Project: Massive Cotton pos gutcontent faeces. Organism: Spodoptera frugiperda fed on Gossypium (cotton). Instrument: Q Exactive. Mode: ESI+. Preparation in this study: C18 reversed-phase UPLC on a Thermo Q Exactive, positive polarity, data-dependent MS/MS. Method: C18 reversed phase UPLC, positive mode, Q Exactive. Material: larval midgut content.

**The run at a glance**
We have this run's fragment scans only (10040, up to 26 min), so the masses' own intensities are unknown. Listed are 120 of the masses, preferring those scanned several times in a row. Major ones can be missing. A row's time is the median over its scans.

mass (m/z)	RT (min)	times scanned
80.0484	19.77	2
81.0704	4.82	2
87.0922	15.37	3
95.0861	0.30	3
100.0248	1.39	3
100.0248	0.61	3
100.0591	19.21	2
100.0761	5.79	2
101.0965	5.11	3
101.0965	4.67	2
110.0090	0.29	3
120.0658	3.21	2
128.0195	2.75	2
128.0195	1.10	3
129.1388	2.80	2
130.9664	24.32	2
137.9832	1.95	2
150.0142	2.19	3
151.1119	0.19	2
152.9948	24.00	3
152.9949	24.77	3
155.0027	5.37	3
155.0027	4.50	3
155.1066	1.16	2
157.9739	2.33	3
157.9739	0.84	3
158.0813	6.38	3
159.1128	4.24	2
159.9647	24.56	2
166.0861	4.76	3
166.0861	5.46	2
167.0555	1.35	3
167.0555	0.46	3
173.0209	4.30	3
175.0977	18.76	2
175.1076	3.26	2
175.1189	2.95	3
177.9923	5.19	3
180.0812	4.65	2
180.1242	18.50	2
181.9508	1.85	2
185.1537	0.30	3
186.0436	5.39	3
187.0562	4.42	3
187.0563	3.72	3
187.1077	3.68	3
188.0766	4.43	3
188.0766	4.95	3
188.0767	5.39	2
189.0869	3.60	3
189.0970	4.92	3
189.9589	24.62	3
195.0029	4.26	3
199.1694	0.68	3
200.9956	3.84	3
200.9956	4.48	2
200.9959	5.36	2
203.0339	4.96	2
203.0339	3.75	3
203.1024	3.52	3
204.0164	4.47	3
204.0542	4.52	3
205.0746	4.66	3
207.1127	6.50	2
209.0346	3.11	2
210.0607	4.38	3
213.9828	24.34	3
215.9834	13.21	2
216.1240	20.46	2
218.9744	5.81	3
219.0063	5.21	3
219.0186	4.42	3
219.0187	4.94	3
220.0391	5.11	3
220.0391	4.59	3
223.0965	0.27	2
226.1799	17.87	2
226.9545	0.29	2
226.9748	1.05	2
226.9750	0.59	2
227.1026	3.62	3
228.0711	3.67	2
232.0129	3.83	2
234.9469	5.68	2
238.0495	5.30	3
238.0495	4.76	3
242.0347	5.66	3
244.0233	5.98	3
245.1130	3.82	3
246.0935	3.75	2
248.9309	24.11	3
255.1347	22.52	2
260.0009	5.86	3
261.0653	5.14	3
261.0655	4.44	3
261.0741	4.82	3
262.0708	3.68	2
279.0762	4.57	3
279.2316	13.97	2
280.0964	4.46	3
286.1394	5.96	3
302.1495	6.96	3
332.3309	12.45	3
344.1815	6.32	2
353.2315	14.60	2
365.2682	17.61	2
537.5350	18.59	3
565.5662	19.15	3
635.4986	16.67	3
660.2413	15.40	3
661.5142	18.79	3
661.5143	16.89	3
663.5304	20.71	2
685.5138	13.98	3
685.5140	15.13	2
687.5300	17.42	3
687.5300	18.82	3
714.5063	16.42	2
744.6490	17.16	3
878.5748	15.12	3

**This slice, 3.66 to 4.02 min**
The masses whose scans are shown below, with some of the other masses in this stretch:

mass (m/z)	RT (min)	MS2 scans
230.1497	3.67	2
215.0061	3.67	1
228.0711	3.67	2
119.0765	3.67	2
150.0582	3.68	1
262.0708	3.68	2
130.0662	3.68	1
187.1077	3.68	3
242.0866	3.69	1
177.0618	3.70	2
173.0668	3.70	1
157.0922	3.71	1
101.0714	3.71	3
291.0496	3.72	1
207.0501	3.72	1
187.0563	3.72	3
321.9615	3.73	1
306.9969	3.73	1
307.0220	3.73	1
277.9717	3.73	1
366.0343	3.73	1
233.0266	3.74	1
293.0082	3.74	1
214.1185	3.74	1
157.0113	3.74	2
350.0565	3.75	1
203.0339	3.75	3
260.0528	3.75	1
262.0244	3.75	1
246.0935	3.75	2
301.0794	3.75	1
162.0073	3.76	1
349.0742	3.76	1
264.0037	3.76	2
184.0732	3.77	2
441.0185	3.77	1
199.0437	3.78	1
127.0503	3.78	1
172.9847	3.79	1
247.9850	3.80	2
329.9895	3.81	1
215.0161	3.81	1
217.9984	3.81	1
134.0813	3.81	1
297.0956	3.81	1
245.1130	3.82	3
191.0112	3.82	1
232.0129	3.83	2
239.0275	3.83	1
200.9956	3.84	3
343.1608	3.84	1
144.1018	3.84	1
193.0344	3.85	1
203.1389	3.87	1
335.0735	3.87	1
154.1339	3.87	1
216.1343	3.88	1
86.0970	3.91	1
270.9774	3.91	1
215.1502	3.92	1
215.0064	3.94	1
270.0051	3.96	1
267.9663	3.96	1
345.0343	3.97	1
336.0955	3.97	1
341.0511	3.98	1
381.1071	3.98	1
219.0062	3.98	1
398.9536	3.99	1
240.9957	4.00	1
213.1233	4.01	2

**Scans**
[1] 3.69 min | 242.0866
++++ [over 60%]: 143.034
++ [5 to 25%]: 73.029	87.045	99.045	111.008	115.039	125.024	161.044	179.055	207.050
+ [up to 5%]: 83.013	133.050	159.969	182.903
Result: Ion C7H16NO8+, likely [M+NH4]+ of C7H12O8; structure open. Confidence 1.00. Likely class: Organooxygen compounds.
Peaks: m/z 73.029 C3H5O2+; m/z 87.045 C4H7O2+; m/z 99.045 C5H7O2+; m/z 111.008 C5H3O3+; m/z 115.039 C5H7O3+; m/z 125.024 C6H5O3+; m/z 133.050 C5H9O4+; m/z 143.034 C6H7O4+; m/z 161.044 C6H9O5+; m/z 179.055 C6H11O6+; m/z 207.050 C7H11O7+
Chance of each structure for C7H12O8 [M+NH4]+: 2,3,5-trihydroxy-4-methoxyhexanedioic acid, COC(C(O)C(=O)O)C(O)C(O)C(=O)O 5%; O=COCC(O)C(O)C(O)C(O)C(=O)O (in silico) 5%; 2,3,4-trihydroxy-5-methoxyhexanedioic acid, COC(C(=O)O)C(O)C(O)C(O)C(=O)O (in silico) 3%; none of these 87%

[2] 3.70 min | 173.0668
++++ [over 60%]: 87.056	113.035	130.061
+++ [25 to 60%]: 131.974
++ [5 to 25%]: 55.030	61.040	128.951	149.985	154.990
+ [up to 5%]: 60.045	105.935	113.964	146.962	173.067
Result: Ion C5H9N4O3+, likely [M+H]+ of C5H8N4O3; structure open. Confidence 0.94.
Peaks: m/z 55.030 C2H3N2+; m/z 87.056 C3H7N2O+; m/z 113.035 C4H5N2O2+; m/z 130.061 C4H8N3O2+; m/z 173.067 C5H9N4O3+ (precursor)

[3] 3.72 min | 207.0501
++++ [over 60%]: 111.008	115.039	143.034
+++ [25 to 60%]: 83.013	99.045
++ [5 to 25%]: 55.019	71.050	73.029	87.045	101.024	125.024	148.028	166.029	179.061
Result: Comes out with scan 1, and the two masses fit one molecule, C7H12O8, as [M+NH4]+ there and [M+H-H2O]+ here. The ion is then C7H11O7+.
Peaks: m/z 55.019 C3H3O+; m/z 71.050 C4H7O+; m/z 73.029 C3H5O2+; m/z 83.013 C4H3O2+; m/z 87.045 C4H7O2+; m/z 99.045 C5H7O2+; m/z 101.024 C4H5O3+; m/z 111.008 C5H3O3+; m/z 115.039 C5H7O3+; m/z 125.024 C6H5O3+; m/z 143.034 C6H7O4+

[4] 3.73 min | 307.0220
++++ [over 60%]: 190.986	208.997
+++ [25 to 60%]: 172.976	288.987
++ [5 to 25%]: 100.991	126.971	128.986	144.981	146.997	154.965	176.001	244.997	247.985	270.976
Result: Likely metal adduct ion. Confidence 0.50.

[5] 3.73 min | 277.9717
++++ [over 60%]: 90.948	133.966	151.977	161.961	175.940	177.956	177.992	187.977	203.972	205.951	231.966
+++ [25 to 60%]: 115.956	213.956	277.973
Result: Likely inorganic or metal-containing ion. Confidence 0.80.

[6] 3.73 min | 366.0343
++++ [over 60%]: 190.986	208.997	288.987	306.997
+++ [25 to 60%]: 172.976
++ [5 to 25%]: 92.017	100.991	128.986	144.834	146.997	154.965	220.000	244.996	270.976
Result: Likely inorganic or metal-containing ion. Confidence 0.80.

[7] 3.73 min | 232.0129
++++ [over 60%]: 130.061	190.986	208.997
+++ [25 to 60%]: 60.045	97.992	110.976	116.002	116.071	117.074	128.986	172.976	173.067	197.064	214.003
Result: Reads as calcium adduct ion (CaC6H10NO6+). Confidence 0.73.

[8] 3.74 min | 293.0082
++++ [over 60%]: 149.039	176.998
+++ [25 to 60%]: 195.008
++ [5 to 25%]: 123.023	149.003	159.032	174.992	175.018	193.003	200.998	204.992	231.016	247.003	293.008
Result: Losses from the precursor: CH2O2 to 247.003. Tentative formulas, best first: C8H11N2O6P2+ 0.42. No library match.

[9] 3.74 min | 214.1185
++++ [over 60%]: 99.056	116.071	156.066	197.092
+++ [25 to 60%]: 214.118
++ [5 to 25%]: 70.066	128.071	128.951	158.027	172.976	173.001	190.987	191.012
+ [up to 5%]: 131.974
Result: Ion C9H16N3O3+, likely [M+H]+ of C9H15N3O3; structure open. Confidence 0.96. Likely class: Carboxylic acids and derivatives.
Peaks: m/z 70.066 C4H8N+; m/z 99.056 C4H7N2O+; m/z 116.071 C5H10NO2+; m/z 128.071 C6H10NO2+; m/z 156.066 C7H10NO3+; m/z 197.092 C9H13N2O3+; m/z 214.118 C9H16N3O3+ (precursor)

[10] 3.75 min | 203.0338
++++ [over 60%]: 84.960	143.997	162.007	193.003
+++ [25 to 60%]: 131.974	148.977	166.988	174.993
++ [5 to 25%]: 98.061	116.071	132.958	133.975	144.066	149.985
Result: Reads as calcium adduct ion (CaC6H10N3ONa+). Confidence 0.76.

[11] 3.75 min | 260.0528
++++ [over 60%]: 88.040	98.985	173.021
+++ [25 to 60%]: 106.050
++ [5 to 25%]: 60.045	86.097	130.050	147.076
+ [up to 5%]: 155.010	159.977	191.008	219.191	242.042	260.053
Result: Tentatively glycero-3-phosphoserine, NC(COP(=O)(O)OCC(O)CO)C(=O)O (C6H14NO8P, [M+H]+). Confidence 0.64. Likely class: Glycerophospholipids.
Peaks: m/z 60.045 C2H6NO+; m/z 86.097 C5H12N+; m/z 88.040 C3H6NO2+; m/z 98.985 H4O4P+; m/z 106.050 C3H8NO3+; m/z 130.050 C5H8NO3+; m/z 173.021 C3H10O6P+; m/z 260.053 C6H15NO8P+ (precursor)
Chance of each structure for C6H14NO8P [M+H]+: glycero-3-phosphoserine, NC(COP(=O)(O)OCC(O)CO)C(=O)O 64%; NC(COP(=O)(O)OC(CO)CO)C(=O)O 5%; none of these 31%

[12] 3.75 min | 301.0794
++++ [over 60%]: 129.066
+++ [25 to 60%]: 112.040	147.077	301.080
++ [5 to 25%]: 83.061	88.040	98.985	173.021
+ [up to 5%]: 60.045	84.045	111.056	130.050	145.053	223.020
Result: Composition C8H18N2O8P+; not identified further. Another ion of the same compound would help confirm this. Confidence 0.96.
Peaks: m/z 83.061 C4H7N2+; m/z 88.040 C3H6NO2+; m/z 98.985 H4O4P+; m/z 112.040 C5H6NO2+; m/z 129.066 C5H9N2O2+; m/z 147.077 C5H11N2O3+; m/z 173.021 C3H10O6P+; m/z 301.080 C8H18N2O8P+ (precursor)

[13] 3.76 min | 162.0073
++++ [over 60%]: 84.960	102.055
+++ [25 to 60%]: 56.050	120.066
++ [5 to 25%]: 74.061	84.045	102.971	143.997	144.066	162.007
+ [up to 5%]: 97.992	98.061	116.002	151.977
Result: Reads as calcium adduct ion (CaC3H8NO4+). Confidence 0.59.

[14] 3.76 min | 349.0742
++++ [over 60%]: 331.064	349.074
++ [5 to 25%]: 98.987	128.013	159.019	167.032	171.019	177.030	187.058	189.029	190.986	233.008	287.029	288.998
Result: Composition C11H18NaO11+; not identified further. A better scan would help confirm this.

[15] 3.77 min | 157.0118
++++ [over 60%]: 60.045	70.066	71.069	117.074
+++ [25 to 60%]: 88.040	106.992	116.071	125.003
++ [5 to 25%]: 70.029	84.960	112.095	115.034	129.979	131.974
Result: Formula: undetermined. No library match.

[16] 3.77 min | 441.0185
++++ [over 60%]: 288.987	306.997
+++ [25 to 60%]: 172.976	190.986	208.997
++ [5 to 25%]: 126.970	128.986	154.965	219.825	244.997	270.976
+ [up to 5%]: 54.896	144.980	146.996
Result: Tentative formulas, best first: C14H18ClN2O8S2+ 0.37. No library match.

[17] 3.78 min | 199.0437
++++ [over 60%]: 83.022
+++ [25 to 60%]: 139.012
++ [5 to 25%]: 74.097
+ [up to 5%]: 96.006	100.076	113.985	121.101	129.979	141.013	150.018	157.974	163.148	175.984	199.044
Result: Tentatively Allantoic acid, NC(=O)NC(NC(N)=O)C(=O)O (C4H8N4O4, [M+Na]+). Confidence 0.69.
Peaks: m/z 96.006 C2H3NNaO2+; m/z 139.012 C3H4N2NaO3+; m/z 199.044 C4H8N4NaO4+ (precursor)
Chance of each structure for C4H8N4O4 [M+Na]+: Allantoic acid, NC(=O)NC(NC(N)=O)C(=O)O 69%; none of these 31%

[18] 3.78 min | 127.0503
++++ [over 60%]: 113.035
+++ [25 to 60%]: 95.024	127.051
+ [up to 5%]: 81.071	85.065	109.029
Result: Tentatively methyl 1H-imidazole-5-carboxylate, COC(=O)c1cnc[nH]1 (C5H6N2O2, [M+H]+). Confidence 0.56. Likely class: Azoles.
Peaks: m/z 95.024 C4H3N2O+; m/z 113.035 C4H5N2O2+; m/z 127.051 C5H7N2O2+ (precursor)
Chance of each structure for C5H6N2O2 [M+H]+: methyl 1H-imidazole-5-carboxylate, COC(=O)c1cnc[nH]1 56%; none of these 44%

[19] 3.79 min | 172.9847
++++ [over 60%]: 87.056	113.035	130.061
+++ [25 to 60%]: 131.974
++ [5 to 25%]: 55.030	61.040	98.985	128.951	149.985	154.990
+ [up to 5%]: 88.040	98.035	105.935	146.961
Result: Losses from the precursor: C2H2O3 to 98.985. Formula: undetermined. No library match.

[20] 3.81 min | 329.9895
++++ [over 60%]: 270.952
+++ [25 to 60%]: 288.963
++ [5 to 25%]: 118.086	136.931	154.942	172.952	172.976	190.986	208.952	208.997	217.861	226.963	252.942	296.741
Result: Likely inorganic or metal-containing ion. Confidence 0.80.

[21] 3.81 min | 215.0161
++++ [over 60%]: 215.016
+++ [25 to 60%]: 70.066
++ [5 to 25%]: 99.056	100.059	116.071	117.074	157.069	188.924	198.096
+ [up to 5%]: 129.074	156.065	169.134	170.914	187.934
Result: Formula: undetermined. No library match.

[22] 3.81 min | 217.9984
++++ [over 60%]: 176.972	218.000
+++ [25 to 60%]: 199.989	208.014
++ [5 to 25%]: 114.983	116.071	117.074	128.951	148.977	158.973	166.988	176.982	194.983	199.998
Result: Reads as iron adduct ion (FeC5H10N2O4+). Confidence 0.88.

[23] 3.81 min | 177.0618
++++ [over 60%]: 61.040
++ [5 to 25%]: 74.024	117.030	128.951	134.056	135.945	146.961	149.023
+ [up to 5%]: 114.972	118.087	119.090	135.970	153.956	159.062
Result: Comes out with scan 17, and the two masses fit one molecule, C4H8N4O4, as [M+Na]+ there and [M+H]+ here. Tentatively Allantoic acid, NC(=O)NC(NC(N)=O)C(=O)O (C4H8N4O4, [M+H]+). Confidence 0.56.
Peaks: m/z 74.024 C2H4NO2+; m/z 117.030 C3H5N2O3+; m/z 134.056 C3H8N3O3+
Chance of each structure for C4H8N4O4 [M+H]+: Allantoic acid, NC(=O)NC(NC(N)=O)C(=O)O 56%; none of these 44%

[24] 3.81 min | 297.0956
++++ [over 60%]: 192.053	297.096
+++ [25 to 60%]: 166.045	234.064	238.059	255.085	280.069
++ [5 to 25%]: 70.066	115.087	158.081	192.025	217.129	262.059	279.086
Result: Ion C8H18N4O6P+, likely [M+H]+ of C8H17N4O6P; structure open. Confidence 0.98. Likely class: Carboxylic acids and derivatives.
Peaks: m/z 70.066 C4H8N+; m/z 115.087 C5H11N2O+; m/z 158.081 C7H12NO3+; m/z 192.053 C5H11N3O3P+; m/z 217.129 C8H17N4O3+; m/z 234.064 C7H13N3O4P+; m/z 238.059 C6H13N3O5P+; m/z 255.085 C6H16N4O5P+; m/z 262.059 C8H13N3O5P+; m/z 279.086 C8H16N4O5P+; m/z 280.069 C8H15N3O6P+; m/z 297.096 C8H18N4O6P+ (precursor)
Chance of each structure for C8H17N4O6P [M+H]+: CC(=O)NC(CCCN=C(N)NP(=O)(O)O)C(=O)O (in silico) 20%; none of these 80%

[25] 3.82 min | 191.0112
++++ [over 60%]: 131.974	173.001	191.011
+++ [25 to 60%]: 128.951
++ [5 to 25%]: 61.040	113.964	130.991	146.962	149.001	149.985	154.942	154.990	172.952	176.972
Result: Likely inorganic or metal-containing ion. Confidence 0.80.

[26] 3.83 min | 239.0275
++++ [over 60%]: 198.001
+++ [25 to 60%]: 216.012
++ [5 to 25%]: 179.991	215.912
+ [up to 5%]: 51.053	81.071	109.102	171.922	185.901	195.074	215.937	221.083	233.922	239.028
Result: Best ion formula, uncertain: C7H8N2NaO6+. Another ion of the same compound would help confirm this. Confidence 0.66.
Peaks: m/z 179.991 C5H3NNaO5+; m/z 198.001 C5H5NNaO6+; m/z 239.028 C7H8N2NaO6+ (precursor)

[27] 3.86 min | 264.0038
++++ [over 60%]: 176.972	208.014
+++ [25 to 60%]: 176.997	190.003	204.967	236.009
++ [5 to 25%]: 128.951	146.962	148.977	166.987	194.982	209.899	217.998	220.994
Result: Likely inorganic or metal-containing ion. Confidence 0.80.

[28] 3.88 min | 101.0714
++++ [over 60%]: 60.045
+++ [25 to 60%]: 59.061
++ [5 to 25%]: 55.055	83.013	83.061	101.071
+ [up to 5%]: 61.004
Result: Best ion formula, uncertain: C4H9N2O+. Confidence 0.69.
Peaks: m/z 59.061 C2H7N2+; m/z 60.045 C2H6NO+; m/z 83.061 C4H7N2+; m/z 101.071 C4H9N2O+ (precursor)

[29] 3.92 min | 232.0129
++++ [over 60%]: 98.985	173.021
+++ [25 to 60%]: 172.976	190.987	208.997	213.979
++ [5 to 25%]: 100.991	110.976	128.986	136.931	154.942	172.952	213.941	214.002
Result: Likely inorganic or metal-containing ion. Confidence 0.80.

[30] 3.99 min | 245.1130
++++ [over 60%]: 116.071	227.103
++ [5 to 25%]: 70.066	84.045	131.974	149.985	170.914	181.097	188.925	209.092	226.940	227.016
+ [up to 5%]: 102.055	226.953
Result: [M+H]+ of C10H16N2O5; a weak lead is Glu-Pro, NC(CCC(=O)O)C(=O)N1CCCC1C(=O)O or something close to it. Confidence 0.52. Likely class: Carboxylic acids and derivatives.
Peaks: m/z 70.066 C4H8N+; m/z 84.045 C4H6NO+; m/z 116.071 C5H10NO2+; m/z 181.097 C9H13N2O2+; m/z 209.092 C10H13N2O3+; m/z 227.103 C10H15N2O4+

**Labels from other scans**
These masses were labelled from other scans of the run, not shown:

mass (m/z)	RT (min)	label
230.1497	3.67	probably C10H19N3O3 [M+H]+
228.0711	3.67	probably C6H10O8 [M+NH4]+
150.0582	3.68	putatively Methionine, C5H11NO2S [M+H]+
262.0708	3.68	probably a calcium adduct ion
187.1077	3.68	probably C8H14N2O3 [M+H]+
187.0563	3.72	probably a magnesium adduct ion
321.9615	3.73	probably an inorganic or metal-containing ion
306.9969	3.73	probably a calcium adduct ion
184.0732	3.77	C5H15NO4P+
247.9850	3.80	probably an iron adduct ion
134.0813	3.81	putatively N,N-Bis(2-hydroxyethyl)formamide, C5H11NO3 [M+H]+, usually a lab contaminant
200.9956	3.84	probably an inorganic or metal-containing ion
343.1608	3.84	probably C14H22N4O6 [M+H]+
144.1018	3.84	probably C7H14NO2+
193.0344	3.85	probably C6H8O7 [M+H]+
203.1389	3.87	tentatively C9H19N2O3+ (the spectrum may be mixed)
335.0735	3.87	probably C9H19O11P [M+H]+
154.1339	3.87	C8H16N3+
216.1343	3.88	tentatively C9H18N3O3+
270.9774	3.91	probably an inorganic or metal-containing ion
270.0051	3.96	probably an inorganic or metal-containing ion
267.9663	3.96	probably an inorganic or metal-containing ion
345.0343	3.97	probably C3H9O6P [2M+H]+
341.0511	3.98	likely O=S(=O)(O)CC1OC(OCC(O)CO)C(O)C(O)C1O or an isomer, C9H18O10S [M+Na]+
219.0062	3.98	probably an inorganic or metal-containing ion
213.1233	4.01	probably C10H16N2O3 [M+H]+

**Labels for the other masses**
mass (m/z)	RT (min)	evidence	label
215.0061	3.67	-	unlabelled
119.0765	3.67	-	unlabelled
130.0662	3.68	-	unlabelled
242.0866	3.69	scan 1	probably C7H12O8 [M+NH4]+
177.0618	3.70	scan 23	tentatively Allantoic acid, C4H8N4O4 [M+H]+
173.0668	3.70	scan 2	probably C5H8N4O3 [M+H]+
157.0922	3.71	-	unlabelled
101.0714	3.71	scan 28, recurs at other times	tentatively C4H9N2O+ (perhaps background, or a peak's tail)
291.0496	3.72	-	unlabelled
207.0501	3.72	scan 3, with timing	probably [M+H-H2O]+ of the molecule that gives 242.0866 (C7H12O8)
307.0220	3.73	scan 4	probably a metal adduct ion
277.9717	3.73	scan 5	probably an inorganic or metal-containing ion
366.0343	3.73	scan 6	probably an inorganic or metal-containing ion
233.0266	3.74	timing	probably [M+Na]+ of the molecule that gives 228.0711 (C6H10O8)
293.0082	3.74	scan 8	unlabelled
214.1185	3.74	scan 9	probably C9H15N3O3 [M+H]+
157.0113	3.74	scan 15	unlabelled
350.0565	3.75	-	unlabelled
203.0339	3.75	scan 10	probably a calcium adduct ion
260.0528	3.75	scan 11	tentatively glycero-3-phosphoserine, C6H14NO8P [M+H]+
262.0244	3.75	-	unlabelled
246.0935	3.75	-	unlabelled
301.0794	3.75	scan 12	probably C8H18N2O8P+
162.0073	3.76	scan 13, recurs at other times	probably a calcium adduct ion (perhaps background, or a peak's tail)
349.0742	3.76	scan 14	probably C11H18NaO11+
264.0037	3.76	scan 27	probably an inorganic or metal-containing ion
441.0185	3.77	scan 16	unlabelled
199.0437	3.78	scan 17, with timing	probably [M+Na]+ of the molecule that gives 177.0618 (tentatively Allantoic acid)
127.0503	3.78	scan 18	tentatively methyl 1H-imidazole-5-carboxylate, C5H6N2O2 [M+H]+
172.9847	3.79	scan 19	unlabelled
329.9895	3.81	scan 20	probably an inorganic or metal-containing ion
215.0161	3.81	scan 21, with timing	probably [M+Na]+ of the molecule that gives 193.0344 (C6H8O7)
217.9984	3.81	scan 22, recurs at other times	probably an iron adduct ion (perhaps background, or a peak's tail)
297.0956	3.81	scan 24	probably C8H17N4O6P [M+H]+
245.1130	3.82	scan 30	tentatively Glu-Pro or an isomer, C10H16N2O5 [M+H]+
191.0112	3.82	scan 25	probably an inorganic or metal-containing ion
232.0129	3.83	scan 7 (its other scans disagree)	probably a calcium adduct ion
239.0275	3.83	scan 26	tentatively C7H8N2NaO6+
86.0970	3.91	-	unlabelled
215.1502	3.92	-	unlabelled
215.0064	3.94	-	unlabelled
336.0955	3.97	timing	probably [M+NH4]+ of the molecule that gives 341.0511 (likely O=S(=O)(O)CC1OC(OCC(O)CO)C(O)C(O)C1O or an isomer)
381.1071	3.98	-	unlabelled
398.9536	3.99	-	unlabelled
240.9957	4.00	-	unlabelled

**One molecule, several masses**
- At 3.67 min, 2 masses probably come from one molecule, C6H10O8: 228.0711 [M+NH4]+ and 233.0266 [M+Na]+.
- At 3.69 min, 2 masses probably come from one molecule, C7H12O8: 242.0866 [M+NH4]+ and 207.0501 [M+H-H2O]+.
- At 3.70 min, 2 masses probably come from one molecule, tentatively Allantoic acid (C4H8N4O4): 177.0618 [M+H]+ and 199.0437 [M+Na]+.
- At 3.85 min, 2 masses probably come from one molecule, C6H8O7: 193.0344 [M+H]+ and 215.0161 [M+Na]+.
- At 3.98 min, 2 masses probably come from one molecule, likely O=S(=O)(O)CC1OC(OCC(O)CO)C(O)C(O)C1O or an isomer (C9H18O10S): 341.0511 [M+Na]+ and 336.0955 [M+NH4]+.